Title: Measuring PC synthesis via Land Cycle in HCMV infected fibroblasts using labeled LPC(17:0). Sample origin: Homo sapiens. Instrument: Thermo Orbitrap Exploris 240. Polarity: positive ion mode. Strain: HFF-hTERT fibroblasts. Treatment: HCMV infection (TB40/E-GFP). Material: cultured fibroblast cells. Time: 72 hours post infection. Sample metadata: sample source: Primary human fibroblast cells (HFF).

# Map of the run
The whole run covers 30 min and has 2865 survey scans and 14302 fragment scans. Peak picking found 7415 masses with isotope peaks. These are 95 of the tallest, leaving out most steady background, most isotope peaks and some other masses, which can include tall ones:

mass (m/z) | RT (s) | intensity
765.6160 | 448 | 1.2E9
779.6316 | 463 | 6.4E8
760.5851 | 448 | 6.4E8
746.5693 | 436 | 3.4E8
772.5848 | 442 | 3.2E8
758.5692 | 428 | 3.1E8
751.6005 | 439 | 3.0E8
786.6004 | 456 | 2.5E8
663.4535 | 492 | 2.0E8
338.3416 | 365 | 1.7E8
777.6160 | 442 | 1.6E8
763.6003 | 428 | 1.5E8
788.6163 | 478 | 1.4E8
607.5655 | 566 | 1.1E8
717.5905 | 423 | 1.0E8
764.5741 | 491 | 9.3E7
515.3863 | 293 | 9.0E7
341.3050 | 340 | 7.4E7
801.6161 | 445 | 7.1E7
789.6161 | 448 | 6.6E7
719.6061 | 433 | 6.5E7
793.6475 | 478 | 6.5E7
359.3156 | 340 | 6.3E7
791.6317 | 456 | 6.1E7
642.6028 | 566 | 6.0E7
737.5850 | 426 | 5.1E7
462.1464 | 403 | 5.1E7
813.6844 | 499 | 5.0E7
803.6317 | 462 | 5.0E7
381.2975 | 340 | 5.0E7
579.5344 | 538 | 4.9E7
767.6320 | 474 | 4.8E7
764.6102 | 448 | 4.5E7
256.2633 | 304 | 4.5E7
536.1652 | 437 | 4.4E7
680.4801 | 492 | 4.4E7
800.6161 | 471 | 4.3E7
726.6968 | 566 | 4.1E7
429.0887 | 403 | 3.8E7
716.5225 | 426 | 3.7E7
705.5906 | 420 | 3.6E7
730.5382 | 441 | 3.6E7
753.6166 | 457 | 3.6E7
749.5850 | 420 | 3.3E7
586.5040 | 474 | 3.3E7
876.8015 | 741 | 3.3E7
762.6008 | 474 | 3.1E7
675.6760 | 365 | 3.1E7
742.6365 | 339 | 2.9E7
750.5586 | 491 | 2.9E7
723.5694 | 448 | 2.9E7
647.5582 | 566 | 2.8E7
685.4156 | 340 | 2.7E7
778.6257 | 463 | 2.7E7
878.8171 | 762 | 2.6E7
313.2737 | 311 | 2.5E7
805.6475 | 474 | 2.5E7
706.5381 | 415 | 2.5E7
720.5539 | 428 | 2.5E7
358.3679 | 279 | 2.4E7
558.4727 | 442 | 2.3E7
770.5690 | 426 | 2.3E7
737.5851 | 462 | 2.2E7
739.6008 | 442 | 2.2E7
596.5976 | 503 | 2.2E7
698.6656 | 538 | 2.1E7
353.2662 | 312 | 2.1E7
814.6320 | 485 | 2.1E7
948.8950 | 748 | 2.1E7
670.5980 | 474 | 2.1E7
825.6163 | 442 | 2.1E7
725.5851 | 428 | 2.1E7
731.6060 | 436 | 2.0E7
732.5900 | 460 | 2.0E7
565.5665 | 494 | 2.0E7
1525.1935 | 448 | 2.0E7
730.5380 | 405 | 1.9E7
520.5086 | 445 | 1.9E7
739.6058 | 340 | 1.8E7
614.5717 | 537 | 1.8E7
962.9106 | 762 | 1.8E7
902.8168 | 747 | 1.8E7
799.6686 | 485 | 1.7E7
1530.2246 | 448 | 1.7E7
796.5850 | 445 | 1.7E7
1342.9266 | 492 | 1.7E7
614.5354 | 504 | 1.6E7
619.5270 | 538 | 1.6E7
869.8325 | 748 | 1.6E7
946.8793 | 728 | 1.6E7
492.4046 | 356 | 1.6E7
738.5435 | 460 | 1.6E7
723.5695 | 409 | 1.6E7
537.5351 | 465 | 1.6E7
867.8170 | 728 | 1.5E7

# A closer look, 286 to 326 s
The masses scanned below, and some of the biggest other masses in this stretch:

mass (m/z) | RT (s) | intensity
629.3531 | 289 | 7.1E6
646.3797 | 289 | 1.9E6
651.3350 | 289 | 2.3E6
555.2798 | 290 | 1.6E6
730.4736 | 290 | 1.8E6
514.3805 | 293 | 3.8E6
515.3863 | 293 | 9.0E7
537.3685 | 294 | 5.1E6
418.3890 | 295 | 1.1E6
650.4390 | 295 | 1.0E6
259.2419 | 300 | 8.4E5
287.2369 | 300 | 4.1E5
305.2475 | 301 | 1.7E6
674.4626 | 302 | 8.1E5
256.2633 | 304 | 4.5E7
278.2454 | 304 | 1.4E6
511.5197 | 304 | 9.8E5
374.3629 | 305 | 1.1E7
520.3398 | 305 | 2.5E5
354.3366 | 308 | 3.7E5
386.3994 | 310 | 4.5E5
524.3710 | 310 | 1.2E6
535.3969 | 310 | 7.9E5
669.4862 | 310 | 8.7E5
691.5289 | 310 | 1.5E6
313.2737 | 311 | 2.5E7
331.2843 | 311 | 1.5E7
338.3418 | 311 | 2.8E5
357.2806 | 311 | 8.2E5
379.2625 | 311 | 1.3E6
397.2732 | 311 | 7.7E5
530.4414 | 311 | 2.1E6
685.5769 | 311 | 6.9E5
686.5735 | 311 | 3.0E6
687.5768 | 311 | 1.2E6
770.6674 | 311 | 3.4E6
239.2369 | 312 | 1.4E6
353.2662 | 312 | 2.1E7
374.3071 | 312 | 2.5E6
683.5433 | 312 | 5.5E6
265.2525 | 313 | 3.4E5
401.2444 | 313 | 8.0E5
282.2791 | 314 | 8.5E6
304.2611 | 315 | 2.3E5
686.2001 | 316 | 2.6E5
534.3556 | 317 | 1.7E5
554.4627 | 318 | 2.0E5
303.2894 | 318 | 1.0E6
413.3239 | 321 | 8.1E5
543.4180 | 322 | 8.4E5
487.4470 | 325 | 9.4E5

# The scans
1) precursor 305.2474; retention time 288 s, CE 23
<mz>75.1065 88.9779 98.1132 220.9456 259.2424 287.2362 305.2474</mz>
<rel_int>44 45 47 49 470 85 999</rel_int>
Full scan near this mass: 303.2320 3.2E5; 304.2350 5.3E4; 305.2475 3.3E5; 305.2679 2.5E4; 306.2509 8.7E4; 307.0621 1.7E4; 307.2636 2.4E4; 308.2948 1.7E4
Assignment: Composition C20H33O2+; not identified further.
Chance of each structure for C20H32O2 [M+H]+:
  20% 8-Abietenic acid, CC(C)C1CCC2=C(CCC3C(C)(C(=O)O)CCCC23C)C1
  5% 8(14)-Abietenic acid, CC(C)C1C=C2CCC3C(C)(C(=O)O)CCCC3(C)C2CC1
  75% not listed
Annotated peaks:
  259.2424 C19H31+
  287.2362 C20H31O+
  305.2474 precursor

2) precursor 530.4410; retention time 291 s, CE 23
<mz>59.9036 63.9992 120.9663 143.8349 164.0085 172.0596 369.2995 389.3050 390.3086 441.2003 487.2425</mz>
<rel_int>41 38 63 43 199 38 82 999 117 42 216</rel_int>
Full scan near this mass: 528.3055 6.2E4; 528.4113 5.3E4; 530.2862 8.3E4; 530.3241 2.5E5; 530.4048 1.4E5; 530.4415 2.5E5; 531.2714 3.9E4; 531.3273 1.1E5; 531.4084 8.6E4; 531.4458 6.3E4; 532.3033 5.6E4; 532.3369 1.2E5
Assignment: Tentative composition C30H60NO6+. Some main peaks are unassigned, so the spectrum may be mixed. The spectrum may be mixed.

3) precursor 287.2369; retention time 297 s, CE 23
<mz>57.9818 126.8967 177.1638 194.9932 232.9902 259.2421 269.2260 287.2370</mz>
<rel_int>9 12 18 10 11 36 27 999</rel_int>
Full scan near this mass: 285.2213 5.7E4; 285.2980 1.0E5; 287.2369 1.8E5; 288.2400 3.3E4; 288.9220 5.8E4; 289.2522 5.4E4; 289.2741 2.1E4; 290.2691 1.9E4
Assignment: Comes out with scan 1, which has this ion among its fragments, so it may be a piece formed before the scan. Going by this scan only: Composition C20H31O+; not identified further.
Annotated peaks:
  177.1638 C13H21+
  259.2421 C19H31+
  269.2260 C20H29+
  287.2370 precursor

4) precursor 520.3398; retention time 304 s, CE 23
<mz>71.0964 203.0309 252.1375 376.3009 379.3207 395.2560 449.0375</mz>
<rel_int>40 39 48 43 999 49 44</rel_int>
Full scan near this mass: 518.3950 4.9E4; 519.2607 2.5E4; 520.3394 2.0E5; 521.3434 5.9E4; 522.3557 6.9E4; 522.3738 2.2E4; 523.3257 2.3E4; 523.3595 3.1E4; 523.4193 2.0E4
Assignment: Fragments are those of a lysophosphatidylethanolamine. Mass fits LPE 21:2, C26H50NO7P, as [M+H]+.
Annotated peaks:
  252.1375 C17H18NO+
  379.3207 C24H43O3+
  395.2560 C19H40O6P+

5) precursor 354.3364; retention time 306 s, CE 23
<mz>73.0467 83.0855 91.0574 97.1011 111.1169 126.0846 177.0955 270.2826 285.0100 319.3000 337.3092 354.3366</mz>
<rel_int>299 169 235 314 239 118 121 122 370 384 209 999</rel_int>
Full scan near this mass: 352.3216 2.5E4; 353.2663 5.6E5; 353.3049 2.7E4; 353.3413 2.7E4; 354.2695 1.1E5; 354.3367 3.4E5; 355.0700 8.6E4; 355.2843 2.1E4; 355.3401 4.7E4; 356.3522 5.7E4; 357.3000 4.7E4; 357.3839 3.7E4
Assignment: Composition C22H44NO2+; not identified further.
Annotated peaks:
  83.0855 C6H11+
  97.1011 C7H13+
  111.1169 C8H15+
  319.3000 C22H39O+
  337.3092 C22H41O2+
  354.3366 precursor

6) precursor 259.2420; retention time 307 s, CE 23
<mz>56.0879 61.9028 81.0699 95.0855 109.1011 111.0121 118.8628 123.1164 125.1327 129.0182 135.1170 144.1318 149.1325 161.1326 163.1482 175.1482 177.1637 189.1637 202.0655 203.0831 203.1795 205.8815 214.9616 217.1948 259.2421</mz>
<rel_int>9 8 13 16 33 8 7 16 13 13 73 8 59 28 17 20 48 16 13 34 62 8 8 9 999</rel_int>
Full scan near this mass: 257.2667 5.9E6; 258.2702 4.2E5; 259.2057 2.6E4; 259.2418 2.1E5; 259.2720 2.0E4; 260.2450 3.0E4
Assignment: This mass peaks at the same time as that of scan 1, which has this ion among its fragments, so it may be a piece broken off in the ion source. From this scan alone: Composition C19H31+; not identified further.
Annotated peaks:
  81.0699 C6H9+
  95.0855 C7H11+
  109.1011 C8H13+
  123.1164 C9H15+
  125.1327 C9H17+
  135.1170 C10H15+
  149.1325 C11H17+
  161.1326 C12H17+
  163.1482 C12H19+
  175.1482 C13H19+
  177.1637 C13H21+
  189.1637 C14H21+
  203.1795 C15H23+
  217.1948 C16H25+
  259.2421 precursor

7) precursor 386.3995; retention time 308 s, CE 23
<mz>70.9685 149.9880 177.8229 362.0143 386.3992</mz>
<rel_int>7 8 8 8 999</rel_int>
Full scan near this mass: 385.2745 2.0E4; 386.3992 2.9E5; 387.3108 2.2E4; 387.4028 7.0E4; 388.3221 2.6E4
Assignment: Tentative composition C24H52NO2+.

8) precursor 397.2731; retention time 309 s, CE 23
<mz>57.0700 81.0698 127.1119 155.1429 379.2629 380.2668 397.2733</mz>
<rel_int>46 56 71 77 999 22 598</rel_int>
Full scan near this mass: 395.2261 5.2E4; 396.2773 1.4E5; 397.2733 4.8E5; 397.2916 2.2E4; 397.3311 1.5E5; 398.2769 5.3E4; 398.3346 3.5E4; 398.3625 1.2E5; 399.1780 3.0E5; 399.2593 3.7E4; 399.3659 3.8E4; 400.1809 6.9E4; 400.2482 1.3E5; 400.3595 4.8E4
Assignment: Level 4: C26H37O3+.
Annotated peaks:
  57.0700 C4H9+
  81.0698 C6H9+
  127.1119 C8H15O+
  155.1429 C10H19O+
  379.2629 C26H35O2+
  397.2733 precursor

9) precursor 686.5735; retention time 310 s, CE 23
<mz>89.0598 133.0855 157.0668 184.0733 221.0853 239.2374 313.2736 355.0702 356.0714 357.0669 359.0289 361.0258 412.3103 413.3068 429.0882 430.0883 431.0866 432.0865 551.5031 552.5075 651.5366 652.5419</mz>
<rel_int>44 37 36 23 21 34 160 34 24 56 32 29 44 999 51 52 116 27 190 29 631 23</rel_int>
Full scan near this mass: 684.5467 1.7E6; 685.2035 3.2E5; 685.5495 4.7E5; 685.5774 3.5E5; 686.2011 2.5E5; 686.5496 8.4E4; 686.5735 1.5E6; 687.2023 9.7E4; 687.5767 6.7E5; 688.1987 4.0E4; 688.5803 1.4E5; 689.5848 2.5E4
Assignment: Lipid: DG 16:0_24:6 (C43H72O5, [M+NH4]+).
Annotated peaks:
  313.2736 C19H37O3+
  551.5031 C35H67O4+

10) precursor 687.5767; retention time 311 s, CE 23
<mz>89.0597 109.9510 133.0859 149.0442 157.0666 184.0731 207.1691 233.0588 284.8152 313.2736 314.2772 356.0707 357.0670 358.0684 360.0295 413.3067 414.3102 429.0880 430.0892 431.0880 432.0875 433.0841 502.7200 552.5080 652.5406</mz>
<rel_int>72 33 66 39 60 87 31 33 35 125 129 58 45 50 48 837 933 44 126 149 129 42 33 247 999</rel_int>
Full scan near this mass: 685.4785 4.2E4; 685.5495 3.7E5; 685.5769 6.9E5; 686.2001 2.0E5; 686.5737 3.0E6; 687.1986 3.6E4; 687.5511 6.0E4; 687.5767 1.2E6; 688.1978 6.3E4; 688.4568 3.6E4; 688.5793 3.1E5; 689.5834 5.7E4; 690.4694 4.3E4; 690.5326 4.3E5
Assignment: Mass differences fit H2O + NH3 to 652.5406.

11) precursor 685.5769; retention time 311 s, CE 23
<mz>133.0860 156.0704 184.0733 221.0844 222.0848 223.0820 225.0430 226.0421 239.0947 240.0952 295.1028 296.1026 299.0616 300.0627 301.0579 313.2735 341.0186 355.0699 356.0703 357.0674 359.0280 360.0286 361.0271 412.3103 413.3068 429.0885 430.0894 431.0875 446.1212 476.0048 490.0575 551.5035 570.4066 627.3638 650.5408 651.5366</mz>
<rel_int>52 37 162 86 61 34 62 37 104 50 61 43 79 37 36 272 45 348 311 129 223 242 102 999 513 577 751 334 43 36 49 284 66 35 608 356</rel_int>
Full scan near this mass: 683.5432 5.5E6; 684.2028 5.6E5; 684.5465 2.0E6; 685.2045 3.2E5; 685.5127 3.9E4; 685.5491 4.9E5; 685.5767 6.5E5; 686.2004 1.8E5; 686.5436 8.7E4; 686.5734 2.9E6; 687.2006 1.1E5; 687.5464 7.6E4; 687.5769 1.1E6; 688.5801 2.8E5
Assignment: Mass differences fit H2O + NH3 to 650.5408. The spectrum may be mixed.

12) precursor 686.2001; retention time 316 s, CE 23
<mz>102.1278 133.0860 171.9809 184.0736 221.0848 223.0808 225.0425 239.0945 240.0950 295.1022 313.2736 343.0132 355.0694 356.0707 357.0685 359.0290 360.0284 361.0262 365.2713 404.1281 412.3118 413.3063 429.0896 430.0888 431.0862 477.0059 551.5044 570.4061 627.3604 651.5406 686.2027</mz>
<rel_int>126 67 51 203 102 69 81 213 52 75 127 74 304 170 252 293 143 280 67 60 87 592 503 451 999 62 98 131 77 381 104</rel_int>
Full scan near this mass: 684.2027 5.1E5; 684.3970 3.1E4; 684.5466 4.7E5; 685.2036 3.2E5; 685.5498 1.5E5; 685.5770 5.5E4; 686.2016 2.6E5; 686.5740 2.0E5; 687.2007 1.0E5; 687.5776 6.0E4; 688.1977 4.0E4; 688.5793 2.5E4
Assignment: No confident match or formula. The spectrum may be mixed.

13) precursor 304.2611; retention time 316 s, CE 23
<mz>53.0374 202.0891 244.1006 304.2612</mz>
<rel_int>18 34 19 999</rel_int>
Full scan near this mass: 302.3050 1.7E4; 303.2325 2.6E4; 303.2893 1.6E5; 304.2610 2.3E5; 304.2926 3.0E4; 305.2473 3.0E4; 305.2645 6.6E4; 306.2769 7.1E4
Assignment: Composition C18H35NNaO+; not identified further. Another ion of the same compound would help confirm this.

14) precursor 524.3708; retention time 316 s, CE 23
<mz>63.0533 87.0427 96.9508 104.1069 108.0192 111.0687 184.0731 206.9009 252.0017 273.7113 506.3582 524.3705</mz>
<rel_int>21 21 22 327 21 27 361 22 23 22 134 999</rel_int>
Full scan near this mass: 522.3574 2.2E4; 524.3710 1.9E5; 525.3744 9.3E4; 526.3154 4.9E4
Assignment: [M+H]+ of LPC 18:0, C26H54NO7P (rule-based lipid annotation).
Annotated peaks:
  104.1069 C5H14NO+
  184.0731 C5H15NO4P+
  524.3705 precursor

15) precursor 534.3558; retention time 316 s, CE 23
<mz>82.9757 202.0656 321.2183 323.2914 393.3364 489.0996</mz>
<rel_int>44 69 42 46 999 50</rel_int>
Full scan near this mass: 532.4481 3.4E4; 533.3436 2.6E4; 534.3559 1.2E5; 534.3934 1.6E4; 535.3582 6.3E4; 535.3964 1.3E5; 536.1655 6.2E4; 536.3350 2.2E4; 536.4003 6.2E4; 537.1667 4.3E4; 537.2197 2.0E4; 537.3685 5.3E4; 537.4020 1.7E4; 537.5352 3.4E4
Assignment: Fragments are those of a lysophosphatidylethanolamine. Mass fits LPE 22:2, C27H52NO7P, as [M+H]+.
Annotated peaks:
  321.2183 C16H34O4P+
  393.3364 C25H45O3+

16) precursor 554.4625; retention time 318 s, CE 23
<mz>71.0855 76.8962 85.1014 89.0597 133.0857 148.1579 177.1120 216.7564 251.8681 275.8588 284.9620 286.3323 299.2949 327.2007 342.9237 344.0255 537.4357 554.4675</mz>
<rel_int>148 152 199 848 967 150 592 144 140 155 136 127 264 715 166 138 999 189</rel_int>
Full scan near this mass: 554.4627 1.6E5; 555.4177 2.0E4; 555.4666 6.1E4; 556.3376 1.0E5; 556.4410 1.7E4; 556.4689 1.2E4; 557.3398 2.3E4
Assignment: Ion C29H64NO8+, likely [M+NH4]+ of C29H60O8; structure open. Class: Organooxygen compounds.
Chance of each structure for C29H60O8 [M+NH4]+:
  51% CCCCCCCCCCCCCCCOCCOCCOCCOCCOCCOCCOCCO
  5% CC(C)CCCC(C)CCCC(C)CCOCCOCCOCCOCCOCCOCCOCCO
  44% not listed
Annotated peaks:
  71.0855 C5H11+
  85.1014 C6H13+
  299.2949 C19H39O2+
  327.2007 C14H31O8+
  537.4357 C29H61O8+
  554.4675 precursor

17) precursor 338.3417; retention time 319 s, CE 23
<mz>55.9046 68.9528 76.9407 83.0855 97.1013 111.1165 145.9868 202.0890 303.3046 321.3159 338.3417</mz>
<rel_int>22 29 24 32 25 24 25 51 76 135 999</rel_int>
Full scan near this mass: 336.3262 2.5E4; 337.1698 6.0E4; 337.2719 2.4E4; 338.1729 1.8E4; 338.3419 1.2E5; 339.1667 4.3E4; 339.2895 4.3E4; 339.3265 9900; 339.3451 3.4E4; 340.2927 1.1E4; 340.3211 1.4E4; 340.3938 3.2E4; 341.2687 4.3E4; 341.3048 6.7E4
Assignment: Composition C22H44NO+; not identified further.
Annotated peaks:
  83.0855 C6H11+
  97.1013 C7H13+
  111.1165 C8H15+
  303.3046 C22H39+
  321.3159 C22H41O+
  338.3417 precursor

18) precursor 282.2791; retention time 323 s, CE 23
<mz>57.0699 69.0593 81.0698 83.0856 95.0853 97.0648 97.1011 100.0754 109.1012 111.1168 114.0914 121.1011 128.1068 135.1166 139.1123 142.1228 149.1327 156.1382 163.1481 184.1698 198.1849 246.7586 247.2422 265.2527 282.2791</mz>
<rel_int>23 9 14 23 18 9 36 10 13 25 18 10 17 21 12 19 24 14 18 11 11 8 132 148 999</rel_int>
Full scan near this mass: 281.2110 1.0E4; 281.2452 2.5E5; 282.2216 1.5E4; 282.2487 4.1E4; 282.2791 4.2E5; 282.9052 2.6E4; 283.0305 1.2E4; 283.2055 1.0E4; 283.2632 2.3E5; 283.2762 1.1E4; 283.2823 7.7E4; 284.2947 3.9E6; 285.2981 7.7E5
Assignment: Tentatively the lipid FA 18:1 amide (C18H35NO, [M+H]+).
Annotated peaks:
  57.0699 C4H9+
  81.0698 C6H9+
  83.0856 C6H11+
  95.0853 C7H11+
  97.0648 C6H9O+
  97.1011 C7H13+
  100.0754 C5H10NO+
  109.1012 C8H13+
  111.1168 C8H15+
  114.0914 C6H12NO+
  121.1011 C9H13+
  128.1068 C7H14NO+
  135.1166 C10H15+
  139.1123 C9H15O+
  142.1228 C8H16NO+
  149.1327 C11H17+
  156.1382 C9H18NO+
  184.1698 C11H22NO+
  198.1849 C12H24NO+
  247.2422 C18H31+
  265.2527 C18H33O+
  282.2791 precursor

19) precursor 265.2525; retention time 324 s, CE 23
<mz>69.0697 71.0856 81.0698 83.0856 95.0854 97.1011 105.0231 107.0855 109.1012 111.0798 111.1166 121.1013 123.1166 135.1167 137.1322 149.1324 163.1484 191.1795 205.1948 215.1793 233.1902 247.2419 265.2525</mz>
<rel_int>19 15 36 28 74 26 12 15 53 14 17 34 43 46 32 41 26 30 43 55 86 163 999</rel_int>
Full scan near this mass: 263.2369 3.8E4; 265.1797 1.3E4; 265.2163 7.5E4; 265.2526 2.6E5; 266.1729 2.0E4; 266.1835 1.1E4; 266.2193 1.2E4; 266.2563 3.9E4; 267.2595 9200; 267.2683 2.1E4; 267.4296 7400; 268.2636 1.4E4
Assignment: Elutes with scan 18, and the two masses fit one molecule, C18H35NO, as [M+H]+ there and [M+H-NH3]+ here. The ion is then C18H33O+.
Annotated peaks:
  69.0697 C5H9+
  71.0856 C5H11+
  81.0698 C6H9+
  83.0856 C6H11+
  95.0854 C7H11+
  97.1011 C7H13+
  107.0855 C8H11+
  109.1012 C8H13+
  111.0798 C7H11O+
  111.1166 C8H15+
  121.1013 C9H13+
  123.1166 C9H15+
  135.1167 C10H15+
  137.1322 C10H17+
  149.1324 C11H17+
  163.1484 C12H19+
  191.1795 C14H23+
  205.1948 C15H25+
  247.2419 C18H31+
  265.2525 precursor

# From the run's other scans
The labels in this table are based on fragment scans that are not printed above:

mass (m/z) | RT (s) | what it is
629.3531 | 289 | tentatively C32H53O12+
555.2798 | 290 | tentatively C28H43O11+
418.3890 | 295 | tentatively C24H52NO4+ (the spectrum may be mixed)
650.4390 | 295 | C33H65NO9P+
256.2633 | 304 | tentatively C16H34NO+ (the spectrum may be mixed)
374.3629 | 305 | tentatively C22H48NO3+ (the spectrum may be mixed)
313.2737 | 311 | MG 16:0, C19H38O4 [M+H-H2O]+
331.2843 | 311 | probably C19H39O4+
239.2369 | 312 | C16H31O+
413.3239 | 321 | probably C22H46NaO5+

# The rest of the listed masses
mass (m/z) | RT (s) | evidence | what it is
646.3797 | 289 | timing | probably [M+NH4]+ of the molecule that gives 629.3531 (tentatively C32H52O12)
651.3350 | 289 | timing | probably [M+Na]+ of the molecule that gives 629.3531 (tentatively C32H52O12)
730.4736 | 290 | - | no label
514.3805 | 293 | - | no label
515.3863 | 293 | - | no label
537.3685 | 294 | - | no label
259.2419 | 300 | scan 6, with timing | C19H31+, probably an in-source fragment of the molecule that gives 305.2475 (C20H33O2+)
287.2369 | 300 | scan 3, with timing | C20H31O+, probably an in-source fragment of the molecule that gives 305.2475 (C20H33O2+)
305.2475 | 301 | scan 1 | C20H33O2+
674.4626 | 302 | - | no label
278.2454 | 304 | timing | probably [M+Na]+ of the molecule that gives 256.2633 (tentatively C16H33NO)
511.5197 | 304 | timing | probably [2M+H]+ of the molecule that gives 256.2633 (tentatively C16H33NO)
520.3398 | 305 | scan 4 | LPE 21:2, C26H50NO7P [M+H]+
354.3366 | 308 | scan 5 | C22H44NO2+
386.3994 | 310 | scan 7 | tentatively C24H52NO2+
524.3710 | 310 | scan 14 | LPC 18:0, C26H54NO7P [M+H]+
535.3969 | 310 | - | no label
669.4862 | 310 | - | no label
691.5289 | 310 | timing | probably [M+Na]+ of the molecule that gives 686.5735 (DG 16:0_24:6)
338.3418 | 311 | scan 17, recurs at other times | C22H44NO+ (perhaps background, or a peak's tail)
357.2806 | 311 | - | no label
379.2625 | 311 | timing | probably an in-source fragment of the molecule that gives 397.2732 (C26H37O3+)
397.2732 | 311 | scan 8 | C26H37O3+
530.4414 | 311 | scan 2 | tentatively C30H60NO6+ (the spectrum may be mixed)
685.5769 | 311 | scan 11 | no label
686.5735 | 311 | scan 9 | DG 16:0_24:6, C43H72O5 [M+NH4]+
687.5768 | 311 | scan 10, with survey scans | probably an isotope peak of 686.5735
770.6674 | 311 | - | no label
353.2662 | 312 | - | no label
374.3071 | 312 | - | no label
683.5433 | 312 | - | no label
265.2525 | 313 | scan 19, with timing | probably [M+H-NH3]+ of the molecule that gives 282.2791 (tentatively FA 18:1 amide), usually a lab contaminant
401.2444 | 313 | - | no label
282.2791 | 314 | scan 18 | tentatively FA 18:1 amide, C18H35NO [M+H]+, usually a lab contaminant
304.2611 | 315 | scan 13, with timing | probably [M+Na]+ of the molecule that gives 282.2791 (tentatively FA 18:1 amide), usually a lab contaminant
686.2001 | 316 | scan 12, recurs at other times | no label (perhaps background, or a peak's tail)
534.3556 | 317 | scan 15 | LPE 22:2, C27H52NO7P [M+H]+
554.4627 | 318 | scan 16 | probably C29H60O8 [M+NH4]+
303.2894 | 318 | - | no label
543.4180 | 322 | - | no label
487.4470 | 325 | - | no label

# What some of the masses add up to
- At 289 s, 3 masses probably come from one molecule, C32H52O12: 629.3531 [M+H]+, 651.3350 [M+Na]+ and 646.3797 [M+NH4]+.
- At 304 s, 3 masses probably come from one molecule, C16H33NO: 256.2633 [M+H]+, 278.2454 [M+Na]+ and 511.5197 [2M+H]+.
- At 311 s, 2 masses probably come from one molecule, DG 16:0_24:6 (C43H72O5): 686.5735 [M+NH4]+ and 691.5289 [M+Na]+.
- At 314 s, 3 masses probably come from one molecule, tentatively FA 18:1 amide (C18H35NO), usually a lab contaminant: 282.2791 [M+H]+, 304.2611 [M+Na]+ and 265.2525 [M+H-NH3]+.